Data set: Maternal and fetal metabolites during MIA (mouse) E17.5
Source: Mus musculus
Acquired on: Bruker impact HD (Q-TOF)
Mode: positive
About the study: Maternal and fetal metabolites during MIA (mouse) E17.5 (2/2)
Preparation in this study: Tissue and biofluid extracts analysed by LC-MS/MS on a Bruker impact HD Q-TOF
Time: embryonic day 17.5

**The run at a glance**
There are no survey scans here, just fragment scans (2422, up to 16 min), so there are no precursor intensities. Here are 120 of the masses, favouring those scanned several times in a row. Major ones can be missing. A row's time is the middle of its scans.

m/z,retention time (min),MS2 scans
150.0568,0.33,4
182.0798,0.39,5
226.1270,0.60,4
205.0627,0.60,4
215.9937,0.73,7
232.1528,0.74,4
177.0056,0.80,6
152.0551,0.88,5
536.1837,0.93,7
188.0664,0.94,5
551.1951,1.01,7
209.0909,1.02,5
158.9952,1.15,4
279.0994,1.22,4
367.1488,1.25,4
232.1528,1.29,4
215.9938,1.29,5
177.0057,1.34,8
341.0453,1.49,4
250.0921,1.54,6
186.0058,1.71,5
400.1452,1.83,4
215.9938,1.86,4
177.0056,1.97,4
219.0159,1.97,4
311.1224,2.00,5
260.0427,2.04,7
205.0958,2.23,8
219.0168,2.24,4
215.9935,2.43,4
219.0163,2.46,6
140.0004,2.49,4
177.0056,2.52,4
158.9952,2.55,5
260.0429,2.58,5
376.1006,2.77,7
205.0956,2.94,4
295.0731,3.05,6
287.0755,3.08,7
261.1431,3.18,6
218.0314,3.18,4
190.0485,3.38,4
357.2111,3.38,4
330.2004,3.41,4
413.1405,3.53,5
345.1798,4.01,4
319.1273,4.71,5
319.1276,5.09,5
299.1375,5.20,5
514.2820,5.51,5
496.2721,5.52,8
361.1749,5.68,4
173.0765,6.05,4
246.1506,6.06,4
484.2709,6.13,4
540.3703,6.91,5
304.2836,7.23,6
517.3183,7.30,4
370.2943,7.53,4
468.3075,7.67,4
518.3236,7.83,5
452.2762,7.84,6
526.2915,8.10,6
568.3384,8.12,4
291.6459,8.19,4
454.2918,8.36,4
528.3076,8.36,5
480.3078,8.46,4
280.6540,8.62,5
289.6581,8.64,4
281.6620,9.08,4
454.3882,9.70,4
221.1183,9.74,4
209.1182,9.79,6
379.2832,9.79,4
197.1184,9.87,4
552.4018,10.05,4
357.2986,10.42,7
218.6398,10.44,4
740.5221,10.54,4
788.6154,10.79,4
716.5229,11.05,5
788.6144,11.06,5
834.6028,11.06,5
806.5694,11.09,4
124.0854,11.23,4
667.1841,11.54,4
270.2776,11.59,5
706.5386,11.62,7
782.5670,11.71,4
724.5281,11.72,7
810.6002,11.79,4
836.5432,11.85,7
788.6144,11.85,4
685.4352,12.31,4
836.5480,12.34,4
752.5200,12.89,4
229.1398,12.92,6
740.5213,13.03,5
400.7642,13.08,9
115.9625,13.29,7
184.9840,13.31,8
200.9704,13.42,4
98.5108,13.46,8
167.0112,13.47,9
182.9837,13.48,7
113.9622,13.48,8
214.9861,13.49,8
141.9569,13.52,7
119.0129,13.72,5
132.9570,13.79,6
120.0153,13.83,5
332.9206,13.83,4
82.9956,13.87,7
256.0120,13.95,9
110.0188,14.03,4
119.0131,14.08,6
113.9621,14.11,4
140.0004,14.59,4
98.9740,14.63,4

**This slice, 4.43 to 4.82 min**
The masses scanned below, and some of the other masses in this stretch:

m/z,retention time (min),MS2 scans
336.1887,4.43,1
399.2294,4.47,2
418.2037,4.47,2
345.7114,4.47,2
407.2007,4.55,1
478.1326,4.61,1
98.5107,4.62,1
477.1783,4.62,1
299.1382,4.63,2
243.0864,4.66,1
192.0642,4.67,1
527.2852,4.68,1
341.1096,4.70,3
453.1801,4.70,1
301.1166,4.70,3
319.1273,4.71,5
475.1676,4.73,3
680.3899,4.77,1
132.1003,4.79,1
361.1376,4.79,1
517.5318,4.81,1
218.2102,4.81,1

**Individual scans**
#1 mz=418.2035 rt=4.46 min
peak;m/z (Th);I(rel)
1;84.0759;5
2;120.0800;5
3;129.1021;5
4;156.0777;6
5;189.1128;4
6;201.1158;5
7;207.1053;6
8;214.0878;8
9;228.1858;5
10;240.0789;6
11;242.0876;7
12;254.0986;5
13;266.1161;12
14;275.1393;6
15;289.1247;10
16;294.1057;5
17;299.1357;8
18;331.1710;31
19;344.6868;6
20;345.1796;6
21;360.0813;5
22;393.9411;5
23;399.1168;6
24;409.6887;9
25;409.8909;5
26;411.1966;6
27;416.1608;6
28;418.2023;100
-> Small ions: 129.1021 C6H13N2O+, 120.0800 C8H10N+. Commonly read as 120.0800 (phenylalanine immonium), though other structures fit.

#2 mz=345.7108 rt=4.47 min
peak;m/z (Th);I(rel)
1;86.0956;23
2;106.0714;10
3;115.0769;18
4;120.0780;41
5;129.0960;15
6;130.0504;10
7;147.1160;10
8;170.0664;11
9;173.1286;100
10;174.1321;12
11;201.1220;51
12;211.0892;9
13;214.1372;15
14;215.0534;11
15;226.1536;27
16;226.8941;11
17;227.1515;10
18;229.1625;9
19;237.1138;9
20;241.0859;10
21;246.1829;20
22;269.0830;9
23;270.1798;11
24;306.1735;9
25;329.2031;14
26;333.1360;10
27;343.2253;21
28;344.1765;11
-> Small ions: 86.0956 C5H12N+. Commonly read as 86.0956 (leucine or isoleucine immonium), though other structures fit.

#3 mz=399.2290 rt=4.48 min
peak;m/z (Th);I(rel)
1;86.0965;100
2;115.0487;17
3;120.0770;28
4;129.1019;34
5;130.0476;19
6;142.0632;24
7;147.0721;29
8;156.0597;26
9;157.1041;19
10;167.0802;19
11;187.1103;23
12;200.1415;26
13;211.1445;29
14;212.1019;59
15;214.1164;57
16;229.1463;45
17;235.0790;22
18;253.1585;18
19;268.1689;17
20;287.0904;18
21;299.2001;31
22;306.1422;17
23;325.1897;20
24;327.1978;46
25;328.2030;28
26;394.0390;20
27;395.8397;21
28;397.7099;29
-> Small ions: 129.1019 C6H13N2O+, 115.0487 C4H7N2O2+, 86.0965 C5H12N+. Commonly read as 86.0965 (leucine or isoleucine immonium), though other structures fit.

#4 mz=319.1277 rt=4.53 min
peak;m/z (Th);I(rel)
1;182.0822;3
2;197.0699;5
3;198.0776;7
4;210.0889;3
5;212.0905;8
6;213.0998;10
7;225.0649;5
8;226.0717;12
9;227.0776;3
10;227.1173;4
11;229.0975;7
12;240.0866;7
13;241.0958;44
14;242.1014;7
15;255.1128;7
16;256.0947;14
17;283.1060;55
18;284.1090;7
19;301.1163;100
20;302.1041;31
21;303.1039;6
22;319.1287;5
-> Likely formula C16H18N2O5 ([M+H]+, ion C16H19N2O5+).
Peaks: 197.0699 = C12H9N2O+; 212.0905 = C10H14NO4+; 213.0998 = C13H13N2O+; 225.0649 = C13H9N2O2+; 226.0717 = C13H10N2O2+•; 227.1173 = C14H15N2O+ (C2H4O4 lost); 241.0958 = C14H13N2O2+ (C2H6O3 lost); 256.0947 = C15H14NO3+ (CH5NO2 lost); 283.1060 = C16H15N2O3+ (2 H2O lost); 301.1163 = C16H17N2O4+ (H2O lost); 319.1287 = precursor

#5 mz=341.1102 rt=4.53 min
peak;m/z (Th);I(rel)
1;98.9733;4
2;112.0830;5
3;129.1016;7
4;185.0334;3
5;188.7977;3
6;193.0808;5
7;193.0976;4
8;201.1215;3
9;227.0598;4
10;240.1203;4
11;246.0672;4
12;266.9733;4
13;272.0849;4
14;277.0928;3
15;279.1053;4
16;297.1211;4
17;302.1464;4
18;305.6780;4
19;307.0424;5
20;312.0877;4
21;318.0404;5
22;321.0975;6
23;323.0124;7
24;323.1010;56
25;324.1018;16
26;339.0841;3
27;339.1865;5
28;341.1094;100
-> Comes out with scan 4, and together they fit one molecule, C16H18N2O5, as [M+H]+ there and [M+Na]+ here. So this ion is probably C16H18N2NaO5+.

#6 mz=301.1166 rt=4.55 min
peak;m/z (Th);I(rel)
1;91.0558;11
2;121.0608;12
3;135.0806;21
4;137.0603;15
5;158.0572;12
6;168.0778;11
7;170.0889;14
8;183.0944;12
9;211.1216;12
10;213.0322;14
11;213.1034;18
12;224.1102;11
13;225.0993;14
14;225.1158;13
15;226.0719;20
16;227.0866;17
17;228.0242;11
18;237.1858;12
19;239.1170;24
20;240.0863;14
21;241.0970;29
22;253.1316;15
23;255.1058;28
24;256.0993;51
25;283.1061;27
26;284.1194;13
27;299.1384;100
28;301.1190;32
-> Elutes with scan 4, and together they fit one molecule, C16H18N2O5, as [M+H]+ there and [M+H-H2O]+ here. So this ion is probably C16H17N2O4+.

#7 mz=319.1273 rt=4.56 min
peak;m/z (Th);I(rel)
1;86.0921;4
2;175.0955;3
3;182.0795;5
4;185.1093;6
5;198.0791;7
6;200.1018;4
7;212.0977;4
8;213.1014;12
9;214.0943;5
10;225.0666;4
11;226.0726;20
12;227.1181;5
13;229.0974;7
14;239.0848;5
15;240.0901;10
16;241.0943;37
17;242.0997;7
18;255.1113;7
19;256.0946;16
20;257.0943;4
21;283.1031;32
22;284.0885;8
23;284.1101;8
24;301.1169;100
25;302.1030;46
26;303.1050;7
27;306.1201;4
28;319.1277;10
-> Likely formula C16H18N2O5 ([M+H]+, ion C16H19N2O5+).
Peaks: 182.0795 = C9H12NO3+; 213.1014 = C13H13N2O+; 226.0726 = C13H10N2O2+•; 241.0943 = C14H13N2O2+ (C2H6O3 lost); 255.1113 = C15H15N2O2+ (CH2O2 + H2O lost); 256.0946 = C15H14NO3+ (CH5NO2 lost); 283.1031 = C16H15N2O3+ (2 H2O lost); 284.0885 = C16H14NO4+ (H2O + NH3 lost); 301.1169 = C16H17N2O4+ (H2O lost); 319.1277 = precursor

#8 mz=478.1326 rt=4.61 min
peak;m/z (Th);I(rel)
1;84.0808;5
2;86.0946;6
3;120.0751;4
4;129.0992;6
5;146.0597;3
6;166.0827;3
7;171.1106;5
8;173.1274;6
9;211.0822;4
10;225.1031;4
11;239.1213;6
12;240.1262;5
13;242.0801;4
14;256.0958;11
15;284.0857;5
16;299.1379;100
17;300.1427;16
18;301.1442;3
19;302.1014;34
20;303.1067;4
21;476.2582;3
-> Losses from the precursor: C6H8O6 to 302.1014. Small ions: 86.0946 C5H12N+, 84.0808 C5H10N+.

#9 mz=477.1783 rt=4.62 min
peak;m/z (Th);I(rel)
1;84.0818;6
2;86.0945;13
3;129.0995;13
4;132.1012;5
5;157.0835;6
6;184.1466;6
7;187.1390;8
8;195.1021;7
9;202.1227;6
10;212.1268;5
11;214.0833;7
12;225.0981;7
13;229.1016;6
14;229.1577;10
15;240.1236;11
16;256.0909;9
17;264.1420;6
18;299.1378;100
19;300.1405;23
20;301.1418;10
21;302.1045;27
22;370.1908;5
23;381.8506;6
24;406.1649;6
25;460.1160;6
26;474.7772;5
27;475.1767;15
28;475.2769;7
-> Small ions: 132.1012 C6H14NO2+, 86.0945 C5H12N+.

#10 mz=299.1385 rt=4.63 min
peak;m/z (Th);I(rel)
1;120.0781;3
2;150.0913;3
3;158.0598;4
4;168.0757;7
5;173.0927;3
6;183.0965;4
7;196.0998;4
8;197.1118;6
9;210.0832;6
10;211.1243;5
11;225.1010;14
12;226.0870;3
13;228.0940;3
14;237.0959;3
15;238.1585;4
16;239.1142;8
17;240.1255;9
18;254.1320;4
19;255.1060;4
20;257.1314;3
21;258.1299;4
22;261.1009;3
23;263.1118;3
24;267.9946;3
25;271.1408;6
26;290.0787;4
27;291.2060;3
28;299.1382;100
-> Likely formula C17H18N2O3 ([M+H]+, ion C17H19N2O3+).

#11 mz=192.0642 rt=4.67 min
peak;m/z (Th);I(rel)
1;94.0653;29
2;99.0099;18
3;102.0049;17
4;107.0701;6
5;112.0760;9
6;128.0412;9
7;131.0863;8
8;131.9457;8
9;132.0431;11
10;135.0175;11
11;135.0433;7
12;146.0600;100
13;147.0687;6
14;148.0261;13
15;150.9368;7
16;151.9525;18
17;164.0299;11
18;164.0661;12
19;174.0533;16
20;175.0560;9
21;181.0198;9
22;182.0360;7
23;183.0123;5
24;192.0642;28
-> Likely formula C10H9NO3 ([M+H]+, ion C10H10NO3+).

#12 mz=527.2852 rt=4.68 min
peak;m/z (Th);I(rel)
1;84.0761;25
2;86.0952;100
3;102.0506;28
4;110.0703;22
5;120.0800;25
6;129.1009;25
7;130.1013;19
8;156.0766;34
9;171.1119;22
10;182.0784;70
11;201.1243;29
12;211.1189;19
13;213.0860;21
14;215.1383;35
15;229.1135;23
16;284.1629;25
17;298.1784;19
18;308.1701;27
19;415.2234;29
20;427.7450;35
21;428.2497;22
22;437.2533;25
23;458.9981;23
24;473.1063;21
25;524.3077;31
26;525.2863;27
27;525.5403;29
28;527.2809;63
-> Small ions: 120.0800 C8H10N+, 86.0952 C5H12N+. Commonly read as 120.0800 (phenylalanine immonium), 86.0952 (leucine or isoleucine immonium), though other structures fit.

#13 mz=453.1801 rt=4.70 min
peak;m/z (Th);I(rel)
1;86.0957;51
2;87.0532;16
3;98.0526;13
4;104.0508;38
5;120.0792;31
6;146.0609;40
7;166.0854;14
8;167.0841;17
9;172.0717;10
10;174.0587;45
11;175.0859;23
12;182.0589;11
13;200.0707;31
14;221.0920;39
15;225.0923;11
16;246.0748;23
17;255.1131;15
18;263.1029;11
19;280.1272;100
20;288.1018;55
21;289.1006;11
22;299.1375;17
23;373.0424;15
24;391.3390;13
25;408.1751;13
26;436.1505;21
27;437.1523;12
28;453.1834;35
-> Likely formula C20H28N4O6S ([M+H]+, ion C20H29N4O6S+).
Candidates for C20H28N4O6S [M+H]+, with the chance of each: 0.22 CSCCC(NC(C)=O)C(=O)NC(CC(N)=O)C(=O)NC(Cc1ccccc1)C(=O)O (in silico); 0.78 none of these
Peaks: 86.0957 = C5H12N+; 104.0508 = C4H10NS+; 120.0792 = C8H10N+; 166.0854 = C9H12NO2+; 175.0859 = C10H11N2O+; 221.0920 = C8H17N2O3S+; 225.0923 = C12H17O2S+; 255.1131 = C12H19N2O2S+; 280.1272 = C13H18N3O4+; 288.1018 = C16H18NO2S+; 436.1505 = C20H26N3O6S+ (NH3 lost)

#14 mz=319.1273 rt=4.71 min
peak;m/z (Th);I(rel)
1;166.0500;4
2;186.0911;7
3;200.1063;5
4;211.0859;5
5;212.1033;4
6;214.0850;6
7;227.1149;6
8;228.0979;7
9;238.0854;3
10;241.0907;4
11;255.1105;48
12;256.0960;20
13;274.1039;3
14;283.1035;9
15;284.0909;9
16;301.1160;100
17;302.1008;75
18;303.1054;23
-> The ion is C16H19N2O5+.
Candidates for C16H18N2O5 [M+H]+, with the chance of each: 0.18 C=CC1=C(C)C(=O)NC1(O)C=C1NC(=O)C(CCC(=O)O)=C1C; 0.07 C=CC1=C(C)C(O)(C=C2NC(=O)C(CCC(=O)O)=C2C)NC1=O; 0.06 C=CC1=C(C)C(=O)NC1=CC1(O)NC(=O)C(CCC(=O)O)=C1C; 0.04 C=CC1=C(C)C(=CC2(O)NC(=O)C(CCC(=O)O)=C2C)NC1=O; 0.65 none of these
Peaks: 200.1063 = C13H14NO+; 211.0859 = C13H11N2O+; 214.0850 = C13H12NO2+; 227.1149 = C14H15N2O+ (C2H4O4 lost); 255.1105 = C15H15N2O2+ (CH2O2 + H2O lost); 256.0960 = C15H14NO3+ (CH5NO2 lost); 283.1035 = C16H15N2O3+ (2 H2O lost); 284.0909 = C16H14NO4+ (H2O + NH3 lost); 301.1160 = C16H17N2O4+ (H2O lost); 302.1008 = C16H16NO5+ (NH3 lost)

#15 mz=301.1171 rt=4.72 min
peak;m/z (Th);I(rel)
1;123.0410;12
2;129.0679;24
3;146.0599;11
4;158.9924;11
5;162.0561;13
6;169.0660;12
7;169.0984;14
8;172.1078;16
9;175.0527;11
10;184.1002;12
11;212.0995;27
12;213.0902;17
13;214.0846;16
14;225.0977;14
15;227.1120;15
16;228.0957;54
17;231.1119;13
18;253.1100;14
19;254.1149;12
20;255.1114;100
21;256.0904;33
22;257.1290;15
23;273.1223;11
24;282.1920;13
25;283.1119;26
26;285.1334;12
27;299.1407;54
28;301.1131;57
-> Appears at about the same time as scan 4, and together they fit one molecule, C16H18N2O5, as [M+H]+ there and [M+H-H2O]+ here. So this ion is probably C16H17N2O4+.

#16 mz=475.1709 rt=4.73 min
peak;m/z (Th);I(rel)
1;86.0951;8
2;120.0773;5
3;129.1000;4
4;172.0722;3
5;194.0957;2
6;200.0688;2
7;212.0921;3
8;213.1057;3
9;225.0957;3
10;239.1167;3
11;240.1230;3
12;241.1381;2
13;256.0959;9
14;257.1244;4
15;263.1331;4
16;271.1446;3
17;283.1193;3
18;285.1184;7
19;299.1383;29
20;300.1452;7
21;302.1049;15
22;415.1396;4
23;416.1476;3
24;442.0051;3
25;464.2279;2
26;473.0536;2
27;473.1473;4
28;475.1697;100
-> Losses from the precursor: C6H8O6 to 299.1383. Small ions: 86.0951 C5H12N+. Commonly read as 86.0951 (leucine or isoleucine immonium), though other structures fit.

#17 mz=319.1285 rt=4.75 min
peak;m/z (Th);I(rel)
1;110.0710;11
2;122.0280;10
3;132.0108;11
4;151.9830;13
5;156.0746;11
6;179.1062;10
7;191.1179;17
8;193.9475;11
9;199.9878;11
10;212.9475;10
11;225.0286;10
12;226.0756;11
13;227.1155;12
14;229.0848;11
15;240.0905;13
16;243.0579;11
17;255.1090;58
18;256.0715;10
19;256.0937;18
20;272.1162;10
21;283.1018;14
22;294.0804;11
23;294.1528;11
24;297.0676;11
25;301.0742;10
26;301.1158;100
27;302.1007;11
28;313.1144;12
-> Ion formula probably C16H19N2O5+.
Peaks: 179.1062 = C11H15O2+; 227.1155 = C14H15N2O+ (C2H4O4 lost); 229.0848 = C14H13O3+ (C2H6N2O2 lost); 255.1090 = C15H15N2O2+ (CH2O2 + H2O lost); 256.0937 = C15H14NO3+ (CH5NO2 lost); 301.1158 = C16H17N2O4+ (H2O lost); 302.1007 = C16H16NO5+ (NH3 lost)

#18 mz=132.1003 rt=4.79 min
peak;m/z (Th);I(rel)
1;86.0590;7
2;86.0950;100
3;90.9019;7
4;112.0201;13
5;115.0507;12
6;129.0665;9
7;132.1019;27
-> Losses from the precursor: CH2O2 to 86.0950. Small ions: 86.0950 C5H12N+, 86.0590 C4H8NO+. Commonly read as 86.0950 (leucine or isoleucine immonium), though other structures fit.

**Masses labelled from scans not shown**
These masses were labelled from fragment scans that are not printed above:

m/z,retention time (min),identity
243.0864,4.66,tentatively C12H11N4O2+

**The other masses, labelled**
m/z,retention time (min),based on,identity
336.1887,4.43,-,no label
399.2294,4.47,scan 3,no label
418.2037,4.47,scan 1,no label
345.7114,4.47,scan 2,no label
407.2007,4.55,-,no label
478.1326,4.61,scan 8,no label
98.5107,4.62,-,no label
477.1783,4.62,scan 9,no label
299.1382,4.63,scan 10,probably C17H18N2O3 [M+H]+
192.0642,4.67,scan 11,probably C10H9NO3 [M+H]+
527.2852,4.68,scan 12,no label
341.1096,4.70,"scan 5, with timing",probably [M+Na]+ of the molecule that gives 319.1273 (C16H18N2O5)
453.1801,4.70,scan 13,probably C20H28N4O6S [M+H]+
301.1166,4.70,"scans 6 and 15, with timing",probably [M+H-H2O]+ of the molecule that gives 319.1273 (C16H18N2O5)
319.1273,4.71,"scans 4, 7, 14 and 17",probably C16H18N2O5 [M+H]+
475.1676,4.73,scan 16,no label
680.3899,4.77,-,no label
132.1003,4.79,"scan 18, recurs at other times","no label (perhaps background, or a peak's tail)"
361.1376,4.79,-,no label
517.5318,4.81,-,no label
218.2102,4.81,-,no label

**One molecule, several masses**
- At 4.71 min, 3 masses probably come from one molecule, C16H18N2O5: 319.1273 [M+H]+, 341.1096 [M+Na]+ and 301.1166 [M+H-H2O]+.